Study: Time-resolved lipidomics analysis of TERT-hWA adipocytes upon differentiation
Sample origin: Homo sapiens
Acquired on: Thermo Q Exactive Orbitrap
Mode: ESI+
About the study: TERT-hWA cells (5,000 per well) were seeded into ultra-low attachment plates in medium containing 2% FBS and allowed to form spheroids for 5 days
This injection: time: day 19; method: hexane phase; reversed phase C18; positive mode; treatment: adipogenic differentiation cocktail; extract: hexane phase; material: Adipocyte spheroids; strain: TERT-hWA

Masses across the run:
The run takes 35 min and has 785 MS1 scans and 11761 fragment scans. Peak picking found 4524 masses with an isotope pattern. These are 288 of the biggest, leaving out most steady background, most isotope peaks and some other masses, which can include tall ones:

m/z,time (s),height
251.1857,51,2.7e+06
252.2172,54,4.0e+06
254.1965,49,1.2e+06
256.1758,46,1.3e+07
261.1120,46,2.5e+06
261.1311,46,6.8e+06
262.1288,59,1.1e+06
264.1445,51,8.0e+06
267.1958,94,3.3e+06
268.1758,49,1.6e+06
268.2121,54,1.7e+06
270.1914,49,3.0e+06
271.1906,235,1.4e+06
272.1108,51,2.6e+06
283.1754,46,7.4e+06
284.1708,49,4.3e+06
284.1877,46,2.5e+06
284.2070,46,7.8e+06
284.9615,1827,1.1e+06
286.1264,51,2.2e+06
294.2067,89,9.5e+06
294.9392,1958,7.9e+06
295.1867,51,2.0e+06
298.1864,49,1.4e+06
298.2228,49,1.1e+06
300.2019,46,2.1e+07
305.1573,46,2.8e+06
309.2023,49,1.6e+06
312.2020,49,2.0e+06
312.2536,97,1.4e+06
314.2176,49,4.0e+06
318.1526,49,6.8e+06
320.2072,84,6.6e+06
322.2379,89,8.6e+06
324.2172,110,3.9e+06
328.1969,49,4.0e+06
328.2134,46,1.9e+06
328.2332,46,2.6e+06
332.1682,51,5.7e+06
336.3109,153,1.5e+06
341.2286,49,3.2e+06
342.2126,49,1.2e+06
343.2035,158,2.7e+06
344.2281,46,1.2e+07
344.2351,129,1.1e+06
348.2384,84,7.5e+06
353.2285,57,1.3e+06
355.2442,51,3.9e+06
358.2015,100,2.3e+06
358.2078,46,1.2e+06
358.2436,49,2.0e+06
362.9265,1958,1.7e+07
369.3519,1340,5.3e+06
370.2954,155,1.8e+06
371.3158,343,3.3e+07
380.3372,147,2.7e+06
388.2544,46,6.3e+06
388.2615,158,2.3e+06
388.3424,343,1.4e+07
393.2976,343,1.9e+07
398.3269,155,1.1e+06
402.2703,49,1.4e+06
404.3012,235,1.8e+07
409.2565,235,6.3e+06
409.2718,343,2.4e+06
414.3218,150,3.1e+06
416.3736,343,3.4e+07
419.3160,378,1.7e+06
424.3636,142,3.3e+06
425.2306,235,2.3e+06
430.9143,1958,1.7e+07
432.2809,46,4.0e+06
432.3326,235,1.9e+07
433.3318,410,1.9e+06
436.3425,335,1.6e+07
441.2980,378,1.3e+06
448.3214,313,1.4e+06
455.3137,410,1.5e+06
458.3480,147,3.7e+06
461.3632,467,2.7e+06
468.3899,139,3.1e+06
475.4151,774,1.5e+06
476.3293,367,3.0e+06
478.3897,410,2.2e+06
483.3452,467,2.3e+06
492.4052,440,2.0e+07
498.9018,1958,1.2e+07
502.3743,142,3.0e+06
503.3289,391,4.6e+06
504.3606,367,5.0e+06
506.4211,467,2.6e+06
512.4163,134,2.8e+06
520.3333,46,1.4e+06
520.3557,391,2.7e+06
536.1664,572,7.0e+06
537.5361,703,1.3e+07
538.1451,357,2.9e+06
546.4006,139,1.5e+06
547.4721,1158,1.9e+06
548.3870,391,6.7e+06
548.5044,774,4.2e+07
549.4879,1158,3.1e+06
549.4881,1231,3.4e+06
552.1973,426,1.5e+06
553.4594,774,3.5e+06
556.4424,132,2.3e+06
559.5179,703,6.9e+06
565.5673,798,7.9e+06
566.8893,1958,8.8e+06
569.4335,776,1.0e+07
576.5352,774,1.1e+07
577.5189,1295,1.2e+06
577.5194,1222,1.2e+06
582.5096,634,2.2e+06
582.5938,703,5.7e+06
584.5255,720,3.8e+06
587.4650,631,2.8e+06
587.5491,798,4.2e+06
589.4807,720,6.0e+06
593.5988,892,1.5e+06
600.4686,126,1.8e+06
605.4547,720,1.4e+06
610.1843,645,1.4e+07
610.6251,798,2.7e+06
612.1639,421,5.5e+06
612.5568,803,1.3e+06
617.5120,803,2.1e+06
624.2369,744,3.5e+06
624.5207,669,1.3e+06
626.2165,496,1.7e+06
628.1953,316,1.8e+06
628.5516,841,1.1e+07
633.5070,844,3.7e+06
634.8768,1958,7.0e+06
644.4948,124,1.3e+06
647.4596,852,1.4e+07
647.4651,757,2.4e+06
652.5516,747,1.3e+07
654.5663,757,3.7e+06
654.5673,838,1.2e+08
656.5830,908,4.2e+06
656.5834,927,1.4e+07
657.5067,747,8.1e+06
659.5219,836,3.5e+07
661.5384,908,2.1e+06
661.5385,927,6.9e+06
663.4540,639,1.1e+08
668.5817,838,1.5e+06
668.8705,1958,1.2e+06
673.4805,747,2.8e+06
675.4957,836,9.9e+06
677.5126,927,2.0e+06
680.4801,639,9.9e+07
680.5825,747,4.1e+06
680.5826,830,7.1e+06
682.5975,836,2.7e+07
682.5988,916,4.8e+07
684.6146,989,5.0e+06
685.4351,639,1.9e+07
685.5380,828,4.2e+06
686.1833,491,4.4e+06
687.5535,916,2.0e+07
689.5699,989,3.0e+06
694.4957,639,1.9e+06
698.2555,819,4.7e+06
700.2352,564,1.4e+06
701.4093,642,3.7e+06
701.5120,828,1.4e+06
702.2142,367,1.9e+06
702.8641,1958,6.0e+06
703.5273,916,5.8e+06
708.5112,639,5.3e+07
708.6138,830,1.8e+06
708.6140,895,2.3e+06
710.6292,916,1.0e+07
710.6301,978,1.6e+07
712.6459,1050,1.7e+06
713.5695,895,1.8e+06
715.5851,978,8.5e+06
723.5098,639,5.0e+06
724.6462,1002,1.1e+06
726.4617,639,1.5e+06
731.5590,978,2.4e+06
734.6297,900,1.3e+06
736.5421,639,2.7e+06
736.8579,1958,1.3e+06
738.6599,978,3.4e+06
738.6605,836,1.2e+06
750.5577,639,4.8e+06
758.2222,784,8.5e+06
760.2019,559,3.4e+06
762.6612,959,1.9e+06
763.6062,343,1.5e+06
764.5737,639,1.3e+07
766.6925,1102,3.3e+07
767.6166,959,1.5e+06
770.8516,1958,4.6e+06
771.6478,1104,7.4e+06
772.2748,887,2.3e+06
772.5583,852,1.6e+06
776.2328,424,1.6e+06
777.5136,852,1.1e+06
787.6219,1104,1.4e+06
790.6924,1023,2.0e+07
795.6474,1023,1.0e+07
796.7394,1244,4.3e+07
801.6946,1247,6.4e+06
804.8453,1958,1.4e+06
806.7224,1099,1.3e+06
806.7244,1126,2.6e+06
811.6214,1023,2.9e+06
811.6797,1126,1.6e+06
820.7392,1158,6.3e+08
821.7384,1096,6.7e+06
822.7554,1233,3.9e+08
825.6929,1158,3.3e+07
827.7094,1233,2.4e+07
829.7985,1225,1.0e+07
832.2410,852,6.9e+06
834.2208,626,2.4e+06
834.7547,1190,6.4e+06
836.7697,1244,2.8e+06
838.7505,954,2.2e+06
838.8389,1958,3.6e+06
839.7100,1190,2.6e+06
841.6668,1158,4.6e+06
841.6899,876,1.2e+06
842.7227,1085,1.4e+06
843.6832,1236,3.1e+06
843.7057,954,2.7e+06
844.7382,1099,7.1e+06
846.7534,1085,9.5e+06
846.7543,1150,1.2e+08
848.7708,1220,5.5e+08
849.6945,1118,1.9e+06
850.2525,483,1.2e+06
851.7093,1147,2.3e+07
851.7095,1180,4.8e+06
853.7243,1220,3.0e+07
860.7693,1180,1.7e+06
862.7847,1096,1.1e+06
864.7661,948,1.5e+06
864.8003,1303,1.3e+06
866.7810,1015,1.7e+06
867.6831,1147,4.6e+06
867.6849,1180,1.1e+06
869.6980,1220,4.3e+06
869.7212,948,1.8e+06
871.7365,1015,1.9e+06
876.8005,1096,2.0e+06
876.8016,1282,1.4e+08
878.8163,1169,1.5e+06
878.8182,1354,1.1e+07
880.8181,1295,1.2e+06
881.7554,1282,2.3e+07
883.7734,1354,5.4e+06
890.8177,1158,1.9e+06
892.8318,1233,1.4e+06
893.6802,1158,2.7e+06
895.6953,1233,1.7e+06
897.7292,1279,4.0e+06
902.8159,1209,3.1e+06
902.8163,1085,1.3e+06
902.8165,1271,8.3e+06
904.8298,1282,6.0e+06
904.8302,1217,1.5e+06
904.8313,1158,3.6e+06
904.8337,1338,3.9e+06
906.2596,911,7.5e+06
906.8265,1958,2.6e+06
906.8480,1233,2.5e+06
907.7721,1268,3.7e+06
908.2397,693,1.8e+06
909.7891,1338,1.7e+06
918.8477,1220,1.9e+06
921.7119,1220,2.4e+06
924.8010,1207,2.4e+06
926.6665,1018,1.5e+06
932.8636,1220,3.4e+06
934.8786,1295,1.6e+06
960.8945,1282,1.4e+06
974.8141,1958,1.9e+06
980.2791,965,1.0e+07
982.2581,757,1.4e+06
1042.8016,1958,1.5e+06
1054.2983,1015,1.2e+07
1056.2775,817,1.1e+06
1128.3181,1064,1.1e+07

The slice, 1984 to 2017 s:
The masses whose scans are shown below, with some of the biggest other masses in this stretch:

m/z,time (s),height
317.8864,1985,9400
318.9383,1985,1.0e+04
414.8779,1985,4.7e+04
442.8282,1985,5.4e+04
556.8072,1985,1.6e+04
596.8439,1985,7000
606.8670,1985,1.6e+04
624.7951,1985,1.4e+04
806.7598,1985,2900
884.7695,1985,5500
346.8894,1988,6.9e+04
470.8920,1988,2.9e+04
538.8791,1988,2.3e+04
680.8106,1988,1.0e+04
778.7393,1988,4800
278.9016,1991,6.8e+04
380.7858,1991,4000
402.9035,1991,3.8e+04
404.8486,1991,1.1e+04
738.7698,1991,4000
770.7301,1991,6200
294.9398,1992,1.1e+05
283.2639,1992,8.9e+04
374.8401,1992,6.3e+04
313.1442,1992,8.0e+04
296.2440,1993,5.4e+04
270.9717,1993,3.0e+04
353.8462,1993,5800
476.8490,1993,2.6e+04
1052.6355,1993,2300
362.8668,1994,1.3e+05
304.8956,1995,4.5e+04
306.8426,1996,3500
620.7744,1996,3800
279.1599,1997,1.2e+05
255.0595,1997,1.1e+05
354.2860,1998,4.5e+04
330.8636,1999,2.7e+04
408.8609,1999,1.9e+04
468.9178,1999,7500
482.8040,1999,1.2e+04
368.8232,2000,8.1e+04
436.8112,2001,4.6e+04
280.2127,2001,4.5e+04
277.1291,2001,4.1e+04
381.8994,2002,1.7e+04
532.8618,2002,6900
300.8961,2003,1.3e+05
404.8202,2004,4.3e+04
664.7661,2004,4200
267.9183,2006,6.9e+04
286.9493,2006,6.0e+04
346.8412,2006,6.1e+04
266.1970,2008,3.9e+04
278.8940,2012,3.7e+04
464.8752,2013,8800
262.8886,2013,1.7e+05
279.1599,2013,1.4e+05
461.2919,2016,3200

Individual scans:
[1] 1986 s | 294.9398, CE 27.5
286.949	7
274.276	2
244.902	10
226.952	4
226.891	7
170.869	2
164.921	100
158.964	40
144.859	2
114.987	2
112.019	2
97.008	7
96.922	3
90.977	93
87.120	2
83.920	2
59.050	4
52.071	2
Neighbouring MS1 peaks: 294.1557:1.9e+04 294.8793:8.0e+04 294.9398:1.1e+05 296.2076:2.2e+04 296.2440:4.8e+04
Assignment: Reads as salt cluster ion. This scan alone may not settle the call. Estimated probability 0.78. The spectrum may be mixed.

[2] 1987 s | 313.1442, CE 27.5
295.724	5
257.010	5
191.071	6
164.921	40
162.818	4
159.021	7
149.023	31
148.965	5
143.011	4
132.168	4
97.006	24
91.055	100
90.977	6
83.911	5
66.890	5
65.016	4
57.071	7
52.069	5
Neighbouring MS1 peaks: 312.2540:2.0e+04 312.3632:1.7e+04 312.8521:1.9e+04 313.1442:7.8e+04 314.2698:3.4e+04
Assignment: [M+H]+ of C19H20O4; probably Benzyl butyl phthalate, CCCCOC(=O)c1ccccc1C(=O)OCc1ccccc1 or a near isomer. Estimated probability 0.77. Class: Benzene and substituted derivatives. This scan alone may not settle the call.
Peak formulas, by exact mass:
  57.071: C4H9+
  91.055: C7H7+
  149.023: C8H5O3+
  191.071: C11H11O3+

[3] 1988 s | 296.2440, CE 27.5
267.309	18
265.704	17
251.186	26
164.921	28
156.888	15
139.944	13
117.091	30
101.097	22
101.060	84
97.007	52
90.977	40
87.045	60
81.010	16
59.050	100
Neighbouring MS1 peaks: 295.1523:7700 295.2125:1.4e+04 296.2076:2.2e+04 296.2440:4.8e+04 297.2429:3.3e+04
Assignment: Best ion formula, uncertain: C14H34NO5+. The call may need more than this one scan. Estimated probability 0.80. The spectrum may be mixed.
Peak formulas, by exact mass:
  59.050: C3H7O+
  87.045: C4H7O2+
  101.060: C5H9O2+
  101.097: C6H13O+
  117.091: C6H13O2+
  251.186: C12H27O5+ (C2H7N lost)
Structure candidates for C14H30O5 [M+NH4]+, most likely first:
  35% 1-[2-[2-[2-(2-ethoxyethoxy)ethoxy]ethoxy]ethoxy]butane, CCCCOCCOCCOCCOCCOCC
  65% not listed

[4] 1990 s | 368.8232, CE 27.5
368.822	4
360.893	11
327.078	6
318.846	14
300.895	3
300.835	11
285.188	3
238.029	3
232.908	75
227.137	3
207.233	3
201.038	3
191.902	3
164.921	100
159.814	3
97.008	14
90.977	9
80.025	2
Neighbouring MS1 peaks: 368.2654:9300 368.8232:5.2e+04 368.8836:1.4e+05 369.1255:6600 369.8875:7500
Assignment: Reads as inorganic or metal-containing ion. Estimated probability 0.80. The spectrum may be mixed.

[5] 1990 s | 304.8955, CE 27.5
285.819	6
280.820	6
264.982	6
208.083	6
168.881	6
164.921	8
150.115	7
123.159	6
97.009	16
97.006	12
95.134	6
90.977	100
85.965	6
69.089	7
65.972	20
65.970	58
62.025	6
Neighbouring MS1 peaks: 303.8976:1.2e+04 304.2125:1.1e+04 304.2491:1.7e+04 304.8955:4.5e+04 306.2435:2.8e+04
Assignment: Reads as inorganic or metal-containing ion. Estimated probability 0.65.

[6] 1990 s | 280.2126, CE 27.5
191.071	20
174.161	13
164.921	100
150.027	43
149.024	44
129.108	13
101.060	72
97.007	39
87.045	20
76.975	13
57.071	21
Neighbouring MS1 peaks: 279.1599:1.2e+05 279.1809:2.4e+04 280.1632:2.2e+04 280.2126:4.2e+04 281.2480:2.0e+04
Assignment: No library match. Formula: undetermined. By mass alone: 174.161 C8H20N3O+, 57.071 C4H9+. The spectrum may be mixed.

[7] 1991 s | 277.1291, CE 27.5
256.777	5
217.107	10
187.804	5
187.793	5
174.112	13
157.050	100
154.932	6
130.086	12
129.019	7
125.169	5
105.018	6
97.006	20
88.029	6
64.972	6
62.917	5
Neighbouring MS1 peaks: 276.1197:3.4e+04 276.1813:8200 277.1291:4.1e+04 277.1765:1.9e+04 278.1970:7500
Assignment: [M+H]+ of C12H20O7, probably Triethyl citrate, CCOC(=O)CC(O)(CC(=O)OCC)C(=O)OCC. Estimated probability 0.82. Class: Carboxylic acids and derivatives. This scan alone may not settle the call. The spectrum may be mixed.
Peak formulas, by exact mass:
  105.018: C3H5O4+
  129.019: C5H5O4+
  157.050: C7H9O4+
  217.107: C10H17O5+ (C2H4O2 lost)
Structure candidates for C12H20O7 [M+H]+, most likely first:
  82% Triethyl citrate, CCOC(=O)CC(O)(CC(=O)OCC)C(=O)OCC
  18% not listed

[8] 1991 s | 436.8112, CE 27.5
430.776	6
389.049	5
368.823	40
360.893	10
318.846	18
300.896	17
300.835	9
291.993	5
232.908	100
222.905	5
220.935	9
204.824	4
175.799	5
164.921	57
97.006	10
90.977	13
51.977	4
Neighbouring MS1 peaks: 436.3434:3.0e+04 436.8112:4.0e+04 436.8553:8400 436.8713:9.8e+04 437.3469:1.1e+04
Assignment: Reads as inorganic or metal-containing ion. Estimated probability 0.80. The spectrum may be mixed.

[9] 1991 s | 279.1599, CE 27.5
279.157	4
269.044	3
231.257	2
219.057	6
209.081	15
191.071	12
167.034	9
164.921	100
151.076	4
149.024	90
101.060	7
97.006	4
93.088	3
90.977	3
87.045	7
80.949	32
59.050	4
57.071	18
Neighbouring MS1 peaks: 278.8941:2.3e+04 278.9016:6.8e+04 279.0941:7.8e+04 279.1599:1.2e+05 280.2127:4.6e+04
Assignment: Best ion formula, uncertain: C16H23O4+. Estimated probability 0.59. Class: Benzene and substituted derivatives. The spectrum may be mixed.
Peak formulas, by exact mass:
  57.071: C4H9+
  87.045: C4H7O2+
  101.060: C5H9O2+
  149.024: C8H5O3+
  151.076: C9H11O2+
  167.034: C8H7O4+
  191.071: C11H11O3+ (C5H12O lost)
  209.081: C11H13O4+ (C5H10 lost)
  279.157: C16H23O4+ (precursor)
Structure candidates for C16H22O4 [M+H]+, most likely first:
  16% Diisobutyl phthalate, CC(C)COC(=O)c1ccccc1C(=O)OCC(C)C
  84% not listed

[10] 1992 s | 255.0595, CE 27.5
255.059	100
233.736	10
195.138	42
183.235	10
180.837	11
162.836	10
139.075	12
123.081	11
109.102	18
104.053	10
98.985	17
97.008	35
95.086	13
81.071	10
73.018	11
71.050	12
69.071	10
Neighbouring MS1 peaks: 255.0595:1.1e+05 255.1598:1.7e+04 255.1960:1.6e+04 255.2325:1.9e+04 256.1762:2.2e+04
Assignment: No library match. Formula: undetermined. By mass alone: 71.050 C4H7O+.

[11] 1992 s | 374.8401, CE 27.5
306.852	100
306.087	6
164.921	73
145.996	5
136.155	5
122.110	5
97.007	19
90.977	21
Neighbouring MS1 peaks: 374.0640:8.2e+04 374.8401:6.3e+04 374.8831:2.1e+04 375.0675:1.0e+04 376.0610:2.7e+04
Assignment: Reads as inorganic or metal-containing ion. Estimated probability 0.80.

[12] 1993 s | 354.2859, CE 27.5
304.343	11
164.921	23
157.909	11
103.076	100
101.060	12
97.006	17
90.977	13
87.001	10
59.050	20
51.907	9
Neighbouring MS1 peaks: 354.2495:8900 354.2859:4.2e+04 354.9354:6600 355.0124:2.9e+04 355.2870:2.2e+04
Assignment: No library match. Formula: undetermined. By mass alone: 103.076 C5H11O2+, 101.060 C5H9O2+, 59.050 C3H7O+.

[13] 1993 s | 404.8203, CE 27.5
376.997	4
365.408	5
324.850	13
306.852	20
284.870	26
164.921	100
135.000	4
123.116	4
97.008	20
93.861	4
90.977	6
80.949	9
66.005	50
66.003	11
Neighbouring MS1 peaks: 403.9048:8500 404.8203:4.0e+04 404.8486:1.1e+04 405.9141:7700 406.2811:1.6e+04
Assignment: Reads as inorganic or metal-containing ion. Estimated probability 0.80.

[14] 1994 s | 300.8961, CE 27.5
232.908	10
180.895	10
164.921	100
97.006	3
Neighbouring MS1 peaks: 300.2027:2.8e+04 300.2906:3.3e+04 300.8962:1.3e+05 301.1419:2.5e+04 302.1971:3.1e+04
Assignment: Reads as inorganic or metal-containing ion. Estimated probability 0.80.

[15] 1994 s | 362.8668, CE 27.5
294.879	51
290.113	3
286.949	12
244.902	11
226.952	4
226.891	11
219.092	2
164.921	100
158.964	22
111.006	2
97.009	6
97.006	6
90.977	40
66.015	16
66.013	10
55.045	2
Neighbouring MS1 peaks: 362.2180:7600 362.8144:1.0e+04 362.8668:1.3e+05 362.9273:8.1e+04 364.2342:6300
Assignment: Reads as inorganic or metal-containing ion. Estimated probability 0.80.

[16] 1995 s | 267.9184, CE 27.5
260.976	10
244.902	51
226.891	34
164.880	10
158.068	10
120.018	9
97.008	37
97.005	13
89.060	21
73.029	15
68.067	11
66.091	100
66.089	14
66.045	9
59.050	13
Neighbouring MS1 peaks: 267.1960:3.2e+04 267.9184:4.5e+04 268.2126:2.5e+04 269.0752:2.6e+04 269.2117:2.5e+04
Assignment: Reads as inorganic or metal-containing ion. This scan alone may not settle the call. Estimated probability 0.78. The spectrum may be mixed.

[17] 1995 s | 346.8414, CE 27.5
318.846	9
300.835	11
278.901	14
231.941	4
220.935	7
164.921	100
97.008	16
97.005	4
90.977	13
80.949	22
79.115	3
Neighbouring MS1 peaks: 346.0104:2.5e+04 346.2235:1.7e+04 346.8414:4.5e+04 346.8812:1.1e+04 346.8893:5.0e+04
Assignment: Reads as inorganic or metal-containing ion. Estimated probability 0.80. The spectrum may be mixed.

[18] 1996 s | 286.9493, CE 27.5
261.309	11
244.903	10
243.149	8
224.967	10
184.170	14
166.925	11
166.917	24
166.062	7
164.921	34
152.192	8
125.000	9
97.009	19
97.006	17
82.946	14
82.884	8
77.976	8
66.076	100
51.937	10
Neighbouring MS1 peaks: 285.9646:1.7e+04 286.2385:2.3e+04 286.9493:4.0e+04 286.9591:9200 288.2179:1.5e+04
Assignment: Reads as inorganic or metal-containing ion. This scan alone may not settle the call. Estimated probability 0.78. The spectrum may be mixed.

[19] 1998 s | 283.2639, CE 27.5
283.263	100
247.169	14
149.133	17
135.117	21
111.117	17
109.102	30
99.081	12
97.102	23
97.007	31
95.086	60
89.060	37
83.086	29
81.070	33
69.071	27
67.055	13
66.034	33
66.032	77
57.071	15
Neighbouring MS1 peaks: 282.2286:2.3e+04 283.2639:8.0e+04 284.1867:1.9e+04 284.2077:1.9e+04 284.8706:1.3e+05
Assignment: Likely formula C18H34O2 ([M+H]+, ion C18H35O2+). Estimated probability 0.85.
Peak formulas, by exact mass:
  57.071: C4H9+
  67.055: C5H7+
  69.071: C5H9+
  81.070: C6H9+
  83.086: C6H11+
  95.086: C7H11+
  97.102: C7H13+
  99.081: C6H11O+
  109.102: C8H13+
  111.117: C8H15+
  135.117: C10H15+
  149.133: C11H17+
  283.263: C18H35O2+ (precursor)

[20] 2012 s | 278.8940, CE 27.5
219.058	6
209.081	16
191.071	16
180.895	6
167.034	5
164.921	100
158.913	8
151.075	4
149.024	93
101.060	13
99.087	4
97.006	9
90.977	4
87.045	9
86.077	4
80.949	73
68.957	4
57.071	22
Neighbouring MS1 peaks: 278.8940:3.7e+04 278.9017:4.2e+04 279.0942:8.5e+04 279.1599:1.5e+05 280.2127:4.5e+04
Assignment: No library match. Formula: undetermined. The spectrum may be mixed.

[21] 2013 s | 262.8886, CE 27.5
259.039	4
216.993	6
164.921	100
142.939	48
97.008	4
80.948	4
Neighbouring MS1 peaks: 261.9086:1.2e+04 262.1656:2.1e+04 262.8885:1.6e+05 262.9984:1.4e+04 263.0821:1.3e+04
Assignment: Reads as inorganic or metal-containing ion. Estimated probability 0.80.

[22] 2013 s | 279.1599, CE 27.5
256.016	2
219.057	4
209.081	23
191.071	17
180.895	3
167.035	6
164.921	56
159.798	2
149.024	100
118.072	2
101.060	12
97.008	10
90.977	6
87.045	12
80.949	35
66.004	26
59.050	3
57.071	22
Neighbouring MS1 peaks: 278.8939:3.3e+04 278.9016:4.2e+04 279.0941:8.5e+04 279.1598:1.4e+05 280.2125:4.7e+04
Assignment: Best ion formula, uncertain: C16H23O4+. Estimated probability 0.76. Class: Benzene and substituted derivatives. The spectrum may be mixed.
Peak formulas, by exact mass:
  57.071: C4H9+
  87.045: C4H7O2+
  101.060: C5H9O2+
  149.024: C8H5O3+
  167.035: C8H7O4+
  191.071: C11H11O3+ (C5H12O lost)
  209.081: C11H13O4+ (C5H10 lost)
Structure candidates for C16H22O4 [M+H]+, most likely first:
  13% Diisobutyl phthalate, CC(C)COC(=O)c1ccccc1C(=O)OCC(C)C
  87% not listed

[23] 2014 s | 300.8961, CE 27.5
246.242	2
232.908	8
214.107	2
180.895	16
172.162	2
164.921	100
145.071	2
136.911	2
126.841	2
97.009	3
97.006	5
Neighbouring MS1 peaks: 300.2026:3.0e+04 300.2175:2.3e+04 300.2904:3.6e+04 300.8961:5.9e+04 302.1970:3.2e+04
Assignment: Reads as inorganic or metal-containing ion. Estimated probability 0.80. The spectrum may be mixed.

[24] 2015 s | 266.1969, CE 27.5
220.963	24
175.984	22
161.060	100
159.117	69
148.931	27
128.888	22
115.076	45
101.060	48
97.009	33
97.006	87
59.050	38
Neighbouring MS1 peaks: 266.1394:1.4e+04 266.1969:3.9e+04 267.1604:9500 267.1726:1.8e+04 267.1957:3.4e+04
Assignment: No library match. Formula: undetermined. By mass alone: 59.050 C3H7O+. The spectrum may be mixed.

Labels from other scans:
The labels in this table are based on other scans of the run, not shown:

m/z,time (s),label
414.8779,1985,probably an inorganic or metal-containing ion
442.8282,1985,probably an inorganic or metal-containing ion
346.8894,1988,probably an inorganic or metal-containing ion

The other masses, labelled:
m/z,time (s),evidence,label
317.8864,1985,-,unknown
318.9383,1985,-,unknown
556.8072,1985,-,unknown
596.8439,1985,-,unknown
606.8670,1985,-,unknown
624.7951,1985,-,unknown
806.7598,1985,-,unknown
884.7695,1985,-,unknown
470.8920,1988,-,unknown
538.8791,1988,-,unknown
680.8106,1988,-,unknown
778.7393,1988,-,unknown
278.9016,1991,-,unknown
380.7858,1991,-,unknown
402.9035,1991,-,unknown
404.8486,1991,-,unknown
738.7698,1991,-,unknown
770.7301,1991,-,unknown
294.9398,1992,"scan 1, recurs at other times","probably a salt cluster ion (perhaps background, or a peak's tail)"
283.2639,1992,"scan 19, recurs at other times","probably C18H34O2 [M+H]+ (perhaps background, or a peak's tail)"
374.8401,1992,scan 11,probably an inorganic or metal-containing ion
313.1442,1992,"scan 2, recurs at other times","likely Benzyl butyl phthalate or an isomer, C19H20O4 [M+H]+, usually a lab contaminant (perhaps background, or a peak's tail)"
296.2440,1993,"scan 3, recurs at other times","tentatively C14H34NO5+ (the spectrum may be mixed) (perhaps background, or a peak's tail)"
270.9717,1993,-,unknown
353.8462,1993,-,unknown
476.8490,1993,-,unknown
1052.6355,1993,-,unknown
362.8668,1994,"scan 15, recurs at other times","probably an inorganic or metal-containing ion (perhaps background, or a peak's tail)"
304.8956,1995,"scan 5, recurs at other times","probably an inorganic or metal-containing ion (perhaps background, or a peak's tail)"
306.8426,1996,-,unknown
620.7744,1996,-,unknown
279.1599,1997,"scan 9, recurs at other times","tentatively C16H23O4+ (the spectrum may be mixed) (perhaps background, or a peak's tail)"
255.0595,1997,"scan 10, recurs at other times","unknown (perhaps background, or a peak's tail)"
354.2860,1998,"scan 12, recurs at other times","unknown (perhaps background, or a peak's tail)"
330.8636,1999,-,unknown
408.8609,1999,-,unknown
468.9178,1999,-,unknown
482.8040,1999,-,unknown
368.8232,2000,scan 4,probably an inorganic or metal-containing ion
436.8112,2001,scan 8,probably an inorganic or metal-containing ion
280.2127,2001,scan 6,unknown
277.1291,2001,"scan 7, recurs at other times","likely Triethyl citrate, C12H20O7 [M+H]+ (the spectrum may be mixed), usually a lab contaminant (perhaps background, or a peak's tail)"
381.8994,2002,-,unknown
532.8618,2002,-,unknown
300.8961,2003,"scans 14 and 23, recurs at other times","probably an inorganic or metal-containing ion (perhaps background, or a peak's tail)"
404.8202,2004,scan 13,probably an inorganic or metal-containing ion
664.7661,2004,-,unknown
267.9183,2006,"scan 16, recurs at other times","probably an inorganic or metal-containing ion (perhaps background, or a peak's tail)"
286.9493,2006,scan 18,probably an inorganic or metal-containing ion
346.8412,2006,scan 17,probably an inorganic or metal-containing ion
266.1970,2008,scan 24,unknown
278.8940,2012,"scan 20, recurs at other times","unknown (perhaps background, or a peak's tail)"
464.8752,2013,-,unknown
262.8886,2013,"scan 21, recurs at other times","probably an inorganic or metal-containing ion (perhaps background, or a peak's tail)"
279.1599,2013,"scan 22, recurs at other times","tentatively C16H23O4+ (the spectrum may be mixed) (perhaps background, or a peak's tail)"
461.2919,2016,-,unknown